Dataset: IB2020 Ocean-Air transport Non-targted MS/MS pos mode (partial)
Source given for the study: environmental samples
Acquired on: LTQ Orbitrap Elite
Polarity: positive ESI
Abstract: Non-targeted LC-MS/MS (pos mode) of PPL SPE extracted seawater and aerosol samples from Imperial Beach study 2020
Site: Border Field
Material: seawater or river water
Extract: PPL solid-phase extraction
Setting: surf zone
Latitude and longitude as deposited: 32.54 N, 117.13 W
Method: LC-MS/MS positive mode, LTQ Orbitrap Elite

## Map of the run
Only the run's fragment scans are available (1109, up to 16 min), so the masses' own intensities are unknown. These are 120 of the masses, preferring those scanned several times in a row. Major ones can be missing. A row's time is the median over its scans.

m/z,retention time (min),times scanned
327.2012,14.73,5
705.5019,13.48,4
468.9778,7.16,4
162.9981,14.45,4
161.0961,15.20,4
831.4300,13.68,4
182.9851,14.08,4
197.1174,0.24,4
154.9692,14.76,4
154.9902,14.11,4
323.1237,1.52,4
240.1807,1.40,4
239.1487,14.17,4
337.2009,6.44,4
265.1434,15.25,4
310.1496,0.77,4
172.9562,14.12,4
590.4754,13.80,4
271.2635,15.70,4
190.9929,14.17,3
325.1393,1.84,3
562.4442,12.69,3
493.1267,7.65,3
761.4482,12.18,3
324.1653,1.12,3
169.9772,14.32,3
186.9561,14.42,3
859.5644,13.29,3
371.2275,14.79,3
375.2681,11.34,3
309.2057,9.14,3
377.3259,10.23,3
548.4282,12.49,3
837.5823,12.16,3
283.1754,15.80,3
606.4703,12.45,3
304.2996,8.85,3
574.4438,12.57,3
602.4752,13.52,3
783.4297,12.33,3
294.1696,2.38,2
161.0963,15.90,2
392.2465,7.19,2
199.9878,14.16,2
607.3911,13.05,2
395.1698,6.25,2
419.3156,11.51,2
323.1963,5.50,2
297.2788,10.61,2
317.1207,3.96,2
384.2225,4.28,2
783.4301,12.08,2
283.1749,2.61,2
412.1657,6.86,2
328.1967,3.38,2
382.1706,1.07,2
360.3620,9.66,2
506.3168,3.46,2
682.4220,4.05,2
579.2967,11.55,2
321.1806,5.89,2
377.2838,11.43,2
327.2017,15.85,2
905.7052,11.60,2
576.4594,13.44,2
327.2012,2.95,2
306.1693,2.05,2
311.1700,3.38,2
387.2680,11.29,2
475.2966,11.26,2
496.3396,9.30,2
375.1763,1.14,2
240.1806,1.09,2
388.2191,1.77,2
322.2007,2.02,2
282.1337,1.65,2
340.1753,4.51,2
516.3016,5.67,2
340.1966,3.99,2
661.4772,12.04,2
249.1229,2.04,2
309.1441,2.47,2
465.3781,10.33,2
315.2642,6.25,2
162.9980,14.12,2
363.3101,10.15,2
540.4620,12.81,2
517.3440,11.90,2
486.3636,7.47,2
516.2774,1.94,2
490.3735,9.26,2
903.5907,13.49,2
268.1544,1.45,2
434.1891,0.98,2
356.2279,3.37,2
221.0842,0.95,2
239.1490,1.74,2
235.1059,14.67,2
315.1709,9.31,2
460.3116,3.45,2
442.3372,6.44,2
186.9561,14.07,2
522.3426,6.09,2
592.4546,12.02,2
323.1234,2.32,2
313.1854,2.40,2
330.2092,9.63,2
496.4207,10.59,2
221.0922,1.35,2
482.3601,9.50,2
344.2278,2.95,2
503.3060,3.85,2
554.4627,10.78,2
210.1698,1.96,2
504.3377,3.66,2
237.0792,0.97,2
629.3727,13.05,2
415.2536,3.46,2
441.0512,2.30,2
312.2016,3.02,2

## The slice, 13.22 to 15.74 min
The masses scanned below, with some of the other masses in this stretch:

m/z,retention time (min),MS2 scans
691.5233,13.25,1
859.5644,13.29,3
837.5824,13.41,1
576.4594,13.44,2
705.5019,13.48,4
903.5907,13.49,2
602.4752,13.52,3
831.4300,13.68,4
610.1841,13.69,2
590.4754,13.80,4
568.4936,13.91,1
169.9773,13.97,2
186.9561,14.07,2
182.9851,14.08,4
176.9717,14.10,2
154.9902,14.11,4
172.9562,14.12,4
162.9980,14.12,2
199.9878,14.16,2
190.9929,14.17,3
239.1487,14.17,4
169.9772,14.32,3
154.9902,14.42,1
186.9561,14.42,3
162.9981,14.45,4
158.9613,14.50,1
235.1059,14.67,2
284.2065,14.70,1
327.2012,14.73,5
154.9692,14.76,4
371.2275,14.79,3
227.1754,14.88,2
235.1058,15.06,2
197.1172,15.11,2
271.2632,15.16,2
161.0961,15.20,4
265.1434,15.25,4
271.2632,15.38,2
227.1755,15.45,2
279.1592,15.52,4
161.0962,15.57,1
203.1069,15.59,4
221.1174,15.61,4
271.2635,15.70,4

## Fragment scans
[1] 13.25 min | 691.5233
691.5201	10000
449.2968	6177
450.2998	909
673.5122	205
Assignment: C38H72N2NaO7+; most likely C38H72N2O7 as [M+Na]+. No structure assigned. Estimated probability 0.92.
Annotated peaks: m/z 449.2968 C23H42N2NaO5+; m/z 691.5201 precursor
Chance of each structure for C38H72N2O7 [M+Na]+: 0.10 CC(C)CCCCCCCCCCCC(=O)OC(CCCCCCCCCCCC(C)C)CC(=O)NCCC(=O)NC(CO)C(=O)O; 0.10 COC(=O)C(CO)NC(=O)CNC(=O)CC(CCCCCCCCCCCC(C)C)OC(=O)CCCCCCCCCCCC(C)C (in silico); 0.04 CC(C)CCCCCCCCCCCC(=O)OC(CCCCCCCCCCCC(C)C)CC(=O)NCC(=O)NC(C(=O)O)C(C)O; 0.03 CC(C)CCCCCCCCCCCCC(CC(=O)NCC(=O)NC(CO)C(=O)O)OC(=O)CCCCCCCCCCCC(C)C (in silico); 0.73 other

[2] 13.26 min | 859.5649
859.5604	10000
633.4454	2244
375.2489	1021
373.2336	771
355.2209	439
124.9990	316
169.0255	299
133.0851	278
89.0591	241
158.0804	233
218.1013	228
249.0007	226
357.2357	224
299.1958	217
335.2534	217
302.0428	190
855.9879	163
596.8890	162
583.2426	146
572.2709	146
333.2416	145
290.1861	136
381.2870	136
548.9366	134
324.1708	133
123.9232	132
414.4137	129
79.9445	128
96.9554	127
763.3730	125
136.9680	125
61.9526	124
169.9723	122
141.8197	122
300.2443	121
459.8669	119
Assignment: Low-mass fragments fit 158.0804 C7H12NO3+, 133.0851 C6H13O3+, 89.0591 C4H9O2+. Formula: undetermined. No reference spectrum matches.

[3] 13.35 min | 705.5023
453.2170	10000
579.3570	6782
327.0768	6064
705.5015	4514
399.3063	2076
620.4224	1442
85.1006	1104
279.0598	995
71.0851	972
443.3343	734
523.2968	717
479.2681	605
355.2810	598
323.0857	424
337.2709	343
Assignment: Tentative composition C45H70O4P+. This scan alone may not settle the call. Estimated probability 0.70.
Annotated peaks: m/z 71.0851 C5H11+; m/z 85.1006 C6H13+; m/z 327.0768 C18H16O4P+; m/z 453.2170 C27H34O4P+; m/z 479.2681 C30H40O3P+; m/z 579.3570 C36H52O4P+; m/z 705.5015 precursor
Chance of each structure for C45H69O4P [M+H]+: 0.05 tris(4-nonylphenyl) phosphate, CCCCCCCCCc1ccc(OP(=O)(Oc2ccc(CCCCCCCCC)cc2)Oc2ccc(CCCCCCCCC)cc2)cc1; 0.05 tris(2-nonylphenyl) phosphate, CCCCCCCCCc1ccccc1OP(=O)(Oc1ccccc1CCCCCCCCC)Oc1ccccc1CCCCCCCCC; 0.90 other

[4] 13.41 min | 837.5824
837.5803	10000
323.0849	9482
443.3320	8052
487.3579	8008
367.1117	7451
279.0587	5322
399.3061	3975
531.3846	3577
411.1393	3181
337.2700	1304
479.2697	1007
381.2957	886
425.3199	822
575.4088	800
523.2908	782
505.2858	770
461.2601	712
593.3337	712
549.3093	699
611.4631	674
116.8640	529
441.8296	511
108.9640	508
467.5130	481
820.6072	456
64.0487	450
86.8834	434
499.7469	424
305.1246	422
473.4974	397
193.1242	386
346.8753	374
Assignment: Tentative composition C42H87NaO12P+. Estimated probability 0.54.
Annotated peaks: m/z 279.0587 C8H17NaO7P+; m/z 337.2700 C19H38NaO3+; m/z 367.1117 C12H25NaO9P+; m/z 381.2957 C21H42NaO4+; m/z 399.3061 C21H44NaO5+; m/z 425.3199 C32H41+; m/z 443.3320 C23H48NaO6+; m/z 487.3579 C25H52NaO7+; m/z 531.3846 C27H56NaO8+; m/z 575.4088 C29H60NaO9+; m/z 611.4631 C32H68O8P+; m/z 837.5803 precursor
Chance of each structure for C42H87O12P [M+Na]+: 0.10 CCCCCCCCCCCCCOCCOCCOCCOCCOP(=O)(O)OCCOCCOCCOCCOCCCCCCCCCCCCC (in silico); 0.03 CCCCCCCCCCCCCOCCOCCOCCOCCOCCOP(=O)(O)OCCOCCOCCOCCCCCCCCCCCCC (in silico); 0.87 other

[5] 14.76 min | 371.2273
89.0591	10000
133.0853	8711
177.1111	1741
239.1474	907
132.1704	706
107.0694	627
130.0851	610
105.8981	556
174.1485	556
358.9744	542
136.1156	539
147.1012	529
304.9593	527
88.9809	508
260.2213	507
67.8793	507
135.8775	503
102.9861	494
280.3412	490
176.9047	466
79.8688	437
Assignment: Tentative composition C16H35O9+. This scan alone may not settle the call. Estimated probability 0.84.
Annotated peaks: m/z 89.0591 C4H9O2+; m/z 107.0694 C4H11O3+; m/z 133.0853 C6H13O3+; m/z 147.1012 C7H15O3+; m/z 177.1111 C8H17O4+; m/z 239.1474 C10H23O6+

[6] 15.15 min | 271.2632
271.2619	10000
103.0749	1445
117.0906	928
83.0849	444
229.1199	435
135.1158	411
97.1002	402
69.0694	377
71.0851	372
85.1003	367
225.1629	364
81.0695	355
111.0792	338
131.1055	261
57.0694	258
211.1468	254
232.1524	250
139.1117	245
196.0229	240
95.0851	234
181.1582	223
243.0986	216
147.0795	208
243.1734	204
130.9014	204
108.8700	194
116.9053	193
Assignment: C17H35O2+; most likely C17H34O2 as [M+H]+. No structure assigned. Estimated probability 1.00.
Annotated peaks: m/z 57.0694 C4H9+; m/z 69.0694 C5H9+; m/z 71.0851 C5H11+; m/z 81.0695 C6H9+; m/z 83.0849 C6H11+; m/z 85.1003 C6H13+; m/z 95.0851 C7H11+; m/z 97.1002 C7H13+; m/z 103.0749 C5H11O2+; m/z 111.0792 C7H11O+; m/z 117.0906 C6H13O2+; m/z 131.1055 C7H15O2+; m/z 135.1158 C10H15+; m/z 139.1117 C9H15O+; m/z 271.2619 precursor
Chance of each structure for C17H34O2 [M+H]+: 0.27 Methyl hexadecanoate, CCCCCCCCCCCCCCCC(=O)OC; 0.73 other

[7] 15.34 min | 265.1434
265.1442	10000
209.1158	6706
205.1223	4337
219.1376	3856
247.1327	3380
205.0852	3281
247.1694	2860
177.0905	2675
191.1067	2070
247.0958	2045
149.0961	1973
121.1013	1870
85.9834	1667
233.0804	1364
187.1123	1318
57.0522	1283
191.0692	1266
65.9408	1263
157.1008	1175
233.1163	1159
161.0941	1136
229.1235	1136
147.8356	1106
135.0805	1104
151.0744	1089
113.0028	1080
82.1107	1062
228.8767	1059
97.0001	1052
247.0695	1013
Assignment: C15H21O4+; most likely C15H20O4 as [M+H]+. No structure assigned. Estimated probability 0.91.
Annotated peaks: m/z 121.1013 C9H13+; m/z 135.0805 C9H11O+; m/z 149.0961 C10H13O+; m/z 151.0744 C9H11O2+; m/z 157.1008 C12H13+; m/z 177.0905 C11H13O2+ loss of C4H8O2; m/z 191.0692 C11H11O3+ loss of C4H10O; m/z 191.1067 C12H15O2+ loss of C3H6O2; m/z 205.0852 C12H13O3+ loss of C3H8O; m/z 205.1223 C13H17O2+ loss of C2H4O2; m/z 209.1158 C12H17O3+ loss of C3H4O; m/z 219.1376 C14H19O2+ loss of CH2O2; m/z 233.1163 C14H17O3+ loss of CH4O; m/z 247.1327 C15H19O3+ loss of H2O; m/z 265.1442 precursor

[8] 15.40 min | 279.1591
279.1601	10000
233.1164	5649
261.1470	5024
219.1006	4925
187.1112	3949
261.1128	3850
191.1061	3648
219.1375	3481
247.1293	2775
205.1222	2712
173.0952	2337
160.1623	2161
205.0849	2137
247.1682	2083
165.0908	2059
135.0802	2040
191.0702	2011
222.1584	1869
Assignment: C16H23O4+; most likely C16H22O4 as [M+H]+. No structure assigned. Estimated probability 0.75.
Annotated peaks: m/z 135.0802 C9H11O+; m/z 165.0908 C10H13O2+; m/z 173.0952 C12H13O+; m/z 187.1112 C13H15O+ loss of C3H8O3; m/z 191.0702 C11H11O3+ loss of C5H12O; m/z 191.1061 C12H15O2+ loss of C4H8O2; m/z 205.0849 C12H13O3+ loss of C4H10O; m/z 205.1222 C13H17O2+ loss of C3H6O2; m/z 219.1006 C13H15O3+ loss of C3H8O; m/z 219.1375 C14H19O2+ loss of C2H4O2; m/z 233.1164 C14H17O3+ loss of C2H6O; m/z 261.1470 C16H21O3+ loss of H2O; m/z 279.1601 precursor

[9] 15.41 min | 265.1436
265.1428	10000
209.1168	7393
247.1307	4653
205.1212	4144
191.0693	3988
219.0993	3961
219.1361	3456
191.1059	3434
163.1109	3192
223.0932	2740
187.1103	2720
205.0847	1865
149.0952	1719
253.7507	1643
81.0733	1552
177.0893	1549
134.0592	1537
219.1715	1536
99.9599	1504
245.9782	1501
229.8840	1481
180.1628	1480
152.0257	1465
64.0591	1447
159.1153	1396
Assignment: Ion formula C15H21O4+; adduct and structure open. Estimated probability 0.99.
Annotated peaks: m/z 149.0952 C10H13O+; m/z 159.1153 C12H15+; m/z 163.1109 C11H15O+; m/z 187.1103 C13H15O+ loss of C2H6O3; m/z 191.0693 C11H11O3+ loss of C4H10O; m/z 191.1059 C12H15O2+ loss of C3H6O2; m/z 205.0847 C12H13O3+ loss of C3H8O; m/z 205.1212 C13H17O2+ loss of C2H4O2; m/z 209.1168 C12H17O3+ loss of C3H4O; m/z 219.1361 C14H19O2+ loss of CH2O2; m/z 265.1428 precursor

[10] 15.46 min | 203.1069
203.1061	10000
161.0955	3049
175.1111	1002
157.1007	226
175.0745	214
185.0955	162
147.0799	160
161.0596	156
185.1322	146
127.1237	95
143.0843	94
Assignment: Ion formula C13H15O2+; adduct and structure open. Estimated probability 1.00.
Annotated peaks: m/z 147.0799 C10H11O+ loss of C3H4O; m/z 157.1007 C12H13+ loss of CH2O2; m/z 161.0596 C10H9O2+ loss of C3H6; m/z 161.0955 C11H13O+ loss of C2H2O; m/z 175.0745 C11H11O2+ loss of C2H4; m/z 175.1111 C12H15O+ loss of CO; m/z 185.0955 C13H13O+ loss of H2O; m/z 203.1061 precursor

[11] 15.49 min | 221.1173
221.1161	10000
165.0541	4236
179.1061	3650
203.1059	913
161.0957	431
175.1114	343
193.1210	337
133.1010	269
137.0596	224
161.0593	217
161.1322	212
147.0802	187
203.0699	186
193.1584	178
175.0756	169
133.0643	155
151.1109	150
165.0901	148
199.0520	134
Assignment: Ion formula C13H17O3+; adduct and structure open. Estimated probability 1.00.
Annotated peaks: m/z 133.1010 C10H13+ loss of C3H4O3; m/z 137.0596 C8H9O2+ loss of C5H8O; m/z 147.0802 C10H11O+ loss of C3H6O2; m/z 161.0593 C10H9O2+ loss of C3H8O; m/z 161.0957 C11H13O+ loss of C2H4O2; m/z 165.0541 C9H9O3+ loss of C4H8; m/z 175.1114 C12H15O+ loss of CH2O2; m/z 179.1061 C11H15O2+ loss of C2H2O; m/z 193.1210 C12H17O2+ loss of CO; m/z 203.1059 C13H15O2+ loss of H2O; m/z 221.1161 precursor

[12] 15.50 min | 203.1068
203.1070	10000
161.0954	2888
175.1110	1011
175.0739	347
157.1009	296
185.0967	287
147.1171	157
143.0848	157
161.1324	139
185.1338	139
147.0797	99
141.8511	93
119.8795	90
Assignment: Ion formula C13H15O2+; adduct and structure open. Estimated probability 1.00.
Annotated peaks: m/z 143.0848 C11H11+ loss of C2H4O2; m/z 147.1171 C11H15+ loss of C2O2; m/z 157.1009 C12H13+ loss of CH2O2; m/z 161.0954 C11H13O+ loss of C2H2O; m/z 175.0739 C11H11O2+ loss of C2H4; m/z 175.1110 C12H15O+ loss of CO; m/z 203.1070 precursor

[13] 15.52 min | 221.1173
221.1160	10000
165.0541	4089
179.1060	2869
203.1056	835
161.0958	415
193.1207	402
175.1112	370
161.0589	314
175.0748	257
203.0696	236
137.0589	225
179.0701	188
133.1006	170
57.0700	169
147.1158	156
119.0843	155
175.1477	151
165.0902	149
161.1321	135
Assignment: Ion formula C13H17O3+; adduct and structure open. Estimated probability 1.00.
Annotated peaks: m/z 57.0700 C4H9+; m/z 133.1006 C10H13+ loss of C3H4O3; m/z 137.0589 C8H9O2+ loss of C5H8O; m/z 161.0589 C10H9O2+ loss of C3H8O; m/z 161.0958 C11H13O+ loss of C2H4O2; m/z 165.0541 C9H9O3+ loss of C4H8; m/z 175.0748 C11H11O2+ loss of C2H6O; m/z 175.1112 C12H15O+ loss of CH2O2; m/z 179.0701 C10H11O3+ loss of C3H6; m/z 179.1060 C11H15O2+ loss of C2H2O; m/z 193.1207 C12H17O2+ loss of CO; m/z 203.1056 C13H15O2+ loss of H2O; m/z 221.1160 precursor

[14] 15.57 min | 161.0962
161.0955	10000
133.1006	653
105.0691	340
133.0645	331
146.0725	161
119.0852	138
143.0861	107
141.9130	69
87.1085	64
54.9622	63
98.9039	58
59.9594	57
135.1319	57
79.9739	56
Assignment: Ion formula C11H13O+; adduct and structure open. Estimated probability 1.00.
Annotated peaks: m/z 105.0691 C8H9+ loss of C3H4O; m/z 119.0852 C9H11+ loss of C2H2O; m/z 133.0645 C9H9O+ loss of C2H4; m/z 133.1006 C10H13+ loss of CO; m/z 146.0725 C10H10O+•; m/z 161.0955 precursor

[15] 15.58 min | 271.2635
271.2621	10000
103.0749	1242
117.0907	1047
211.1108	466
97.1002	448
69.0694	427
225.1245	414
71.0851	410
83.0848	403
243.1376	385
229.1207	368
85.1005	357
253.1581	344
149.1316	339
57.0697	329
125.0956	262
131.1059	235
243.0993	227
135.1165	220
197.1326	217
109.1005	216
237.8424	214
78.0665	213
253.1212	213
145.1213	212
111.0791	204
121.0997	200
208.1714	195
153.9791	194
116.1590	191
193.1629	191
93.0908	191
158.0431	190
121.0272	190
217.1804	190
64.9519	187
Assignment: Ion formula C17H35O2+; adduct and structure open. Estimated probability 0.98.
Annotated peaks: m/z 57.0697 C4H9+; m/z 69.0694 C5H9+; m/z 71.0851 C5H11+; m/z 83.0848 C6H11+; m/z 85.1005 C6H13+; m/z 97.1002 C7H13+; m/z 103.0749 C5H11O2+; m/z 109.1005 C8H13+; m/z 111.0791 C7H11O+; m/z 117.0907 C6H13O2+; m/z 121.0997 C9H13+; m/z 125.0956 C8H13O+; m/z 131.1059 C7H15O2+; m/z 135.1165 C10H15+; m/z 145.1213 C8H17O2+; m/z 149.1316 C11H17+; m/z 271.2621 precursor
Chance of each structure for C17H34O2 [M+H]+: 0.10 Methyl hexadecanoate, CCCCCCCCCCCCCCCC(=O)OC; 0.90 other

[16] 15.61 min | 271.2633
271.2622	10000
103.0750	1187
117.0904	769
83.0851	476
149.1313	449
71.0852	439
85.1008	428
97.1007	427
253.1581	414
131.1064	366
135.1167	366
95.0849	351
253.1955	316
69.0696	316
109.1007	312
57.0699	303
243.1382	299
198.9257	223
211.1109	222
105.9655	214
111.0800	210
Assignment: C17H35O2+; most likely C17H34O2 as [M+H]+. No structure assigned. Estimated probability 0.94. Class: Fatty Acyls.
Annotated peaks: m/z 57.0699 C4H9+; m/z 69.0696 C5H9+; m/z 71.0852 C5H11+; m/z 83.0851 C6H11+; m/z 85.1008 C6H13+; m/z 95.0849 C7H11+; m/z 97.1007 C7H13+; m/z 103.0750 C5H11O2+; m/z 109.1007 C8H13+; m/z 111.0800 C7H11O+; m/z 117.0904 C6H13O2+; m/z 131.1064 C7H15O2+; m/z 135.1167 C10H15+; m/z 149.1313 C11H17+; m/z 271.2622 precursor
Chance of each structure for C17H34O2 [M+H]+: 0.13 Methyl hexadecanoate, CCCCCCCCCCCCCCCC(=O)OC; 0.87 other

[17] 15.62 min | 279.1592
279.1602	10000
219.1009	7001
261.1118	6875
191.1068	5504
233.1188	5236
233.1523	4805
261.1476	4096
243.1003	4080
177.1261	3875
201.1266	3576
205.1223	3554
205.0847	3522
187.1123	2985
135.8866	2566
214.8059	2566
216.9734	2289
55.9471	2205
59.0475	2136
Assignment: Ion formula C16H23O4+; adduct and structure open. Estimated probability 0.99.
Annotated peaks: m/z 177.1261 C12H17O+; m/z 191.1068 C12H15O2+ loss of C4H8O2; m/z 201.1266 C14H17O+ loss of C2H6O3; m/z 205.0847 C12H13O3+ loss of C4H10O; m/z 205.1223 C13H17O2+ loss of C3H6O2; m/z 219.1009 C13H15O3+ loss of C3H8O; m/z 233.1523 C15H21O2+ loss of CH2O2; m/z 261.1476 C16H21O3+ loss of H2O; m/z 279.1602 precursor
Chance of each structure for C16H22O4 [M+H]+: 0.12 3-(2-adamantylidene)-4-ethoxy-4-oxobutanoic acid, CCOC(=O)C(CC(=O)O)=C1C2CC3CC(C2)CC1C3; 0.04 C=C(C)C1CC=C(C=C(CC(=O)O)C(=O)OCC)CC1; 0.84 other

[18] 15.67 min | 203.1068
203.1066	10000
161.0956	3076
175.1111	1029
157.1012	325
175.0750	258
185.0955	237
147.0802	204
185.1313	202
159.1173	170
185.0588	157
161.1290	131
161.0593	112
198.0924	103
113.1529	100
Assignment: Ion formula C13H15O2+; adduct and structure open. Estimated probability 1.00.
Annotated peaks: m/z 147.0802 C10H11O+ loss of C3H4O; m/z 157.1012 C12H13+ loss of CH2O2; m/z 161.0956 C11H13O+ loss of C2H2O; m/z 175.0750 C11H11O2+ loss of C2H4; m/z 175.1111 C12H15O+ loss of CO; m/z 185.0955 C13H13O+ loss of H2O; m/z 203.1066 precursor

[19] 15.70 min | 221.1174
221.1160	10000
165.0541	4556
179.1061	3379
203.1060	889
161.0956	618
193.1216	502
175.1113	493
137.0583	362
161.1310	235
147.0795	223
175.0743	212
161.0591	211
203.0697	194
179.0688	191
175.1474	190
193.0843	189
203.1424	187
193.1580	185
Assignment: Ion formula C13H17O3+; adduct and structure open. Estimated probability 1.00.
Annotated peaks: m/z 137.0583 C8H9O2+ loss of C5H8O; m/z 147.0795 C10H11O+ loss of C3H6O2; m/z 161.0591 C10H9O2+ loss of C3H8O; m/z 161.0956 C11H13O+ loss of C2H4O2; m/z 165.0541 C9H9O3+ loss of C4H8; m/z 175.0743 C11H11O2+ loss of C2H6O; m/z 175.1113 C12H15O+ loss of CH2O2; m/z 179.0688 C10H11O3+ loss of C3H6; m/z 179.1061 C11H15O2+ loss of C2H2O; m/z 193.0843 C11H13O3+ loss of C2H4; m/z 193.1216 C12H17O2+ loss of CO; m/z 203.1060 C13H15O2+ loss of H2O; m/z 221.1160 precursor

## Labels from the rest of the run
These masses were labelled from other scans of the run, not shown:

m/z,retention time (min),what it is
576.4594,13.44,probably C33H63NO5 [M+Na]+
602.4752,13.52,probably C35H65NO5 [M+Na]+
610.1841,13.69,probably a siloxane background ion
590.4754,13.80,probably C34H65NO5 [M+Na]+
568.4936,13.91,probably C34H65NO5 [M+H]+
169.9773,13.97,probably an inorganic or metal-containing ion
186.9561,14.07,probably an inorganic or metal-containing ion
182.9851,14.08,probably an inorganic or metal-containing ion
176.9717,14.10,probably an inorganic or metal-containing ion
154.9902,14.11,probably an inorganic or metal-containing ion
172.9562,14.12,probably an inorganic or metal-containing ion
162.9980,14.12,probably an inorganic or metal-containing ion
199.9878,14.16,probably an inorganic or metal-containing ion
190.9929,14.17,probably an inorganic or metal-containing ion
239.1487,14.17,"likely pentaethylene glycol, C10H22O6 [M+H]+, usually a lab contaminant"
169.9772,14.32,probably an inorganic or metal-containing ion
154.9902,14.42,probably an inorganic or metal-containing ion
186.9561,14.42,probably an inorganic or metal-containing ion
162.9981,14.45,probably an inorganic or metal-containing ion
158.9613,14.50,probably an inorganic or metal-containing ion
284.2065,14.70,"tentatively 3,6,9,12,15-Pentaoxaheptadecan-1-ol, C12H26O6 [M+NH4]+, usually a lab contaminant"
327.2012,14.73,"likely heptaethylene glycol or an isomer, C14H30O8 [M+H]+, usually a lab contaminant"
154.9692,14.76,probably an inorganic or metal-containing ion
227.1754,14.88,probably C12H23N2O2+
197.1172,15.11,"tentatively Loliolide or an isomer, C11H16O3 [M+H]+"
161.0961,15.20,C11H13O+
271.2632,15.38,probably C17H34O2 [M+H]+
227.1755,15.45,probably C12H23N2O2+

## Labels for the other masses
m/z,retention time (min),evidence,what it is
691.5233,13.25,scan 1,probably C38H72N2O7 [M+Na]+
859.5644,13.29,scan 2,unlabelled
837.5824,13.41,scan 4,tentatively C42H87NaO12P+
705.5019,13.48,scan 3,tentatively C45H70O4P+
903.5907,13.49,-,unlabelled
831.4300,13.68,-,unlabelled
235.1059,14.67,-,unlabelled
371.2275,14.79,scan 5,tentatively C16H35O9+
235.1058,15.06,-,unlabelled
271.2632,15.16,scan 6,probably C17H34O2 [M+H]+
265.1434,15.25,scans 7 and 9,probably C15H20O4 [M+H]+
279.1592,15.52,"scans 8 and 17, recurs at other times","probably C16H22O4 [M+H]+ (perhaps background, or a peak's tail)"
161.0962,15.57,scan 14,C11H13O+
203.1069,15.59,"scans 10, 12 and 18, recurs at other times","C13H15O2+ (perhaps background, or a peak's tail)"
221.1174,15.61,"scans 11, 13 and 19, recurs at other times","C13H17O3+ (perhaps background, or a peak's tail)"
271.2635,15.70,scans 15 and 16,probably C17H34O2 [M+H]+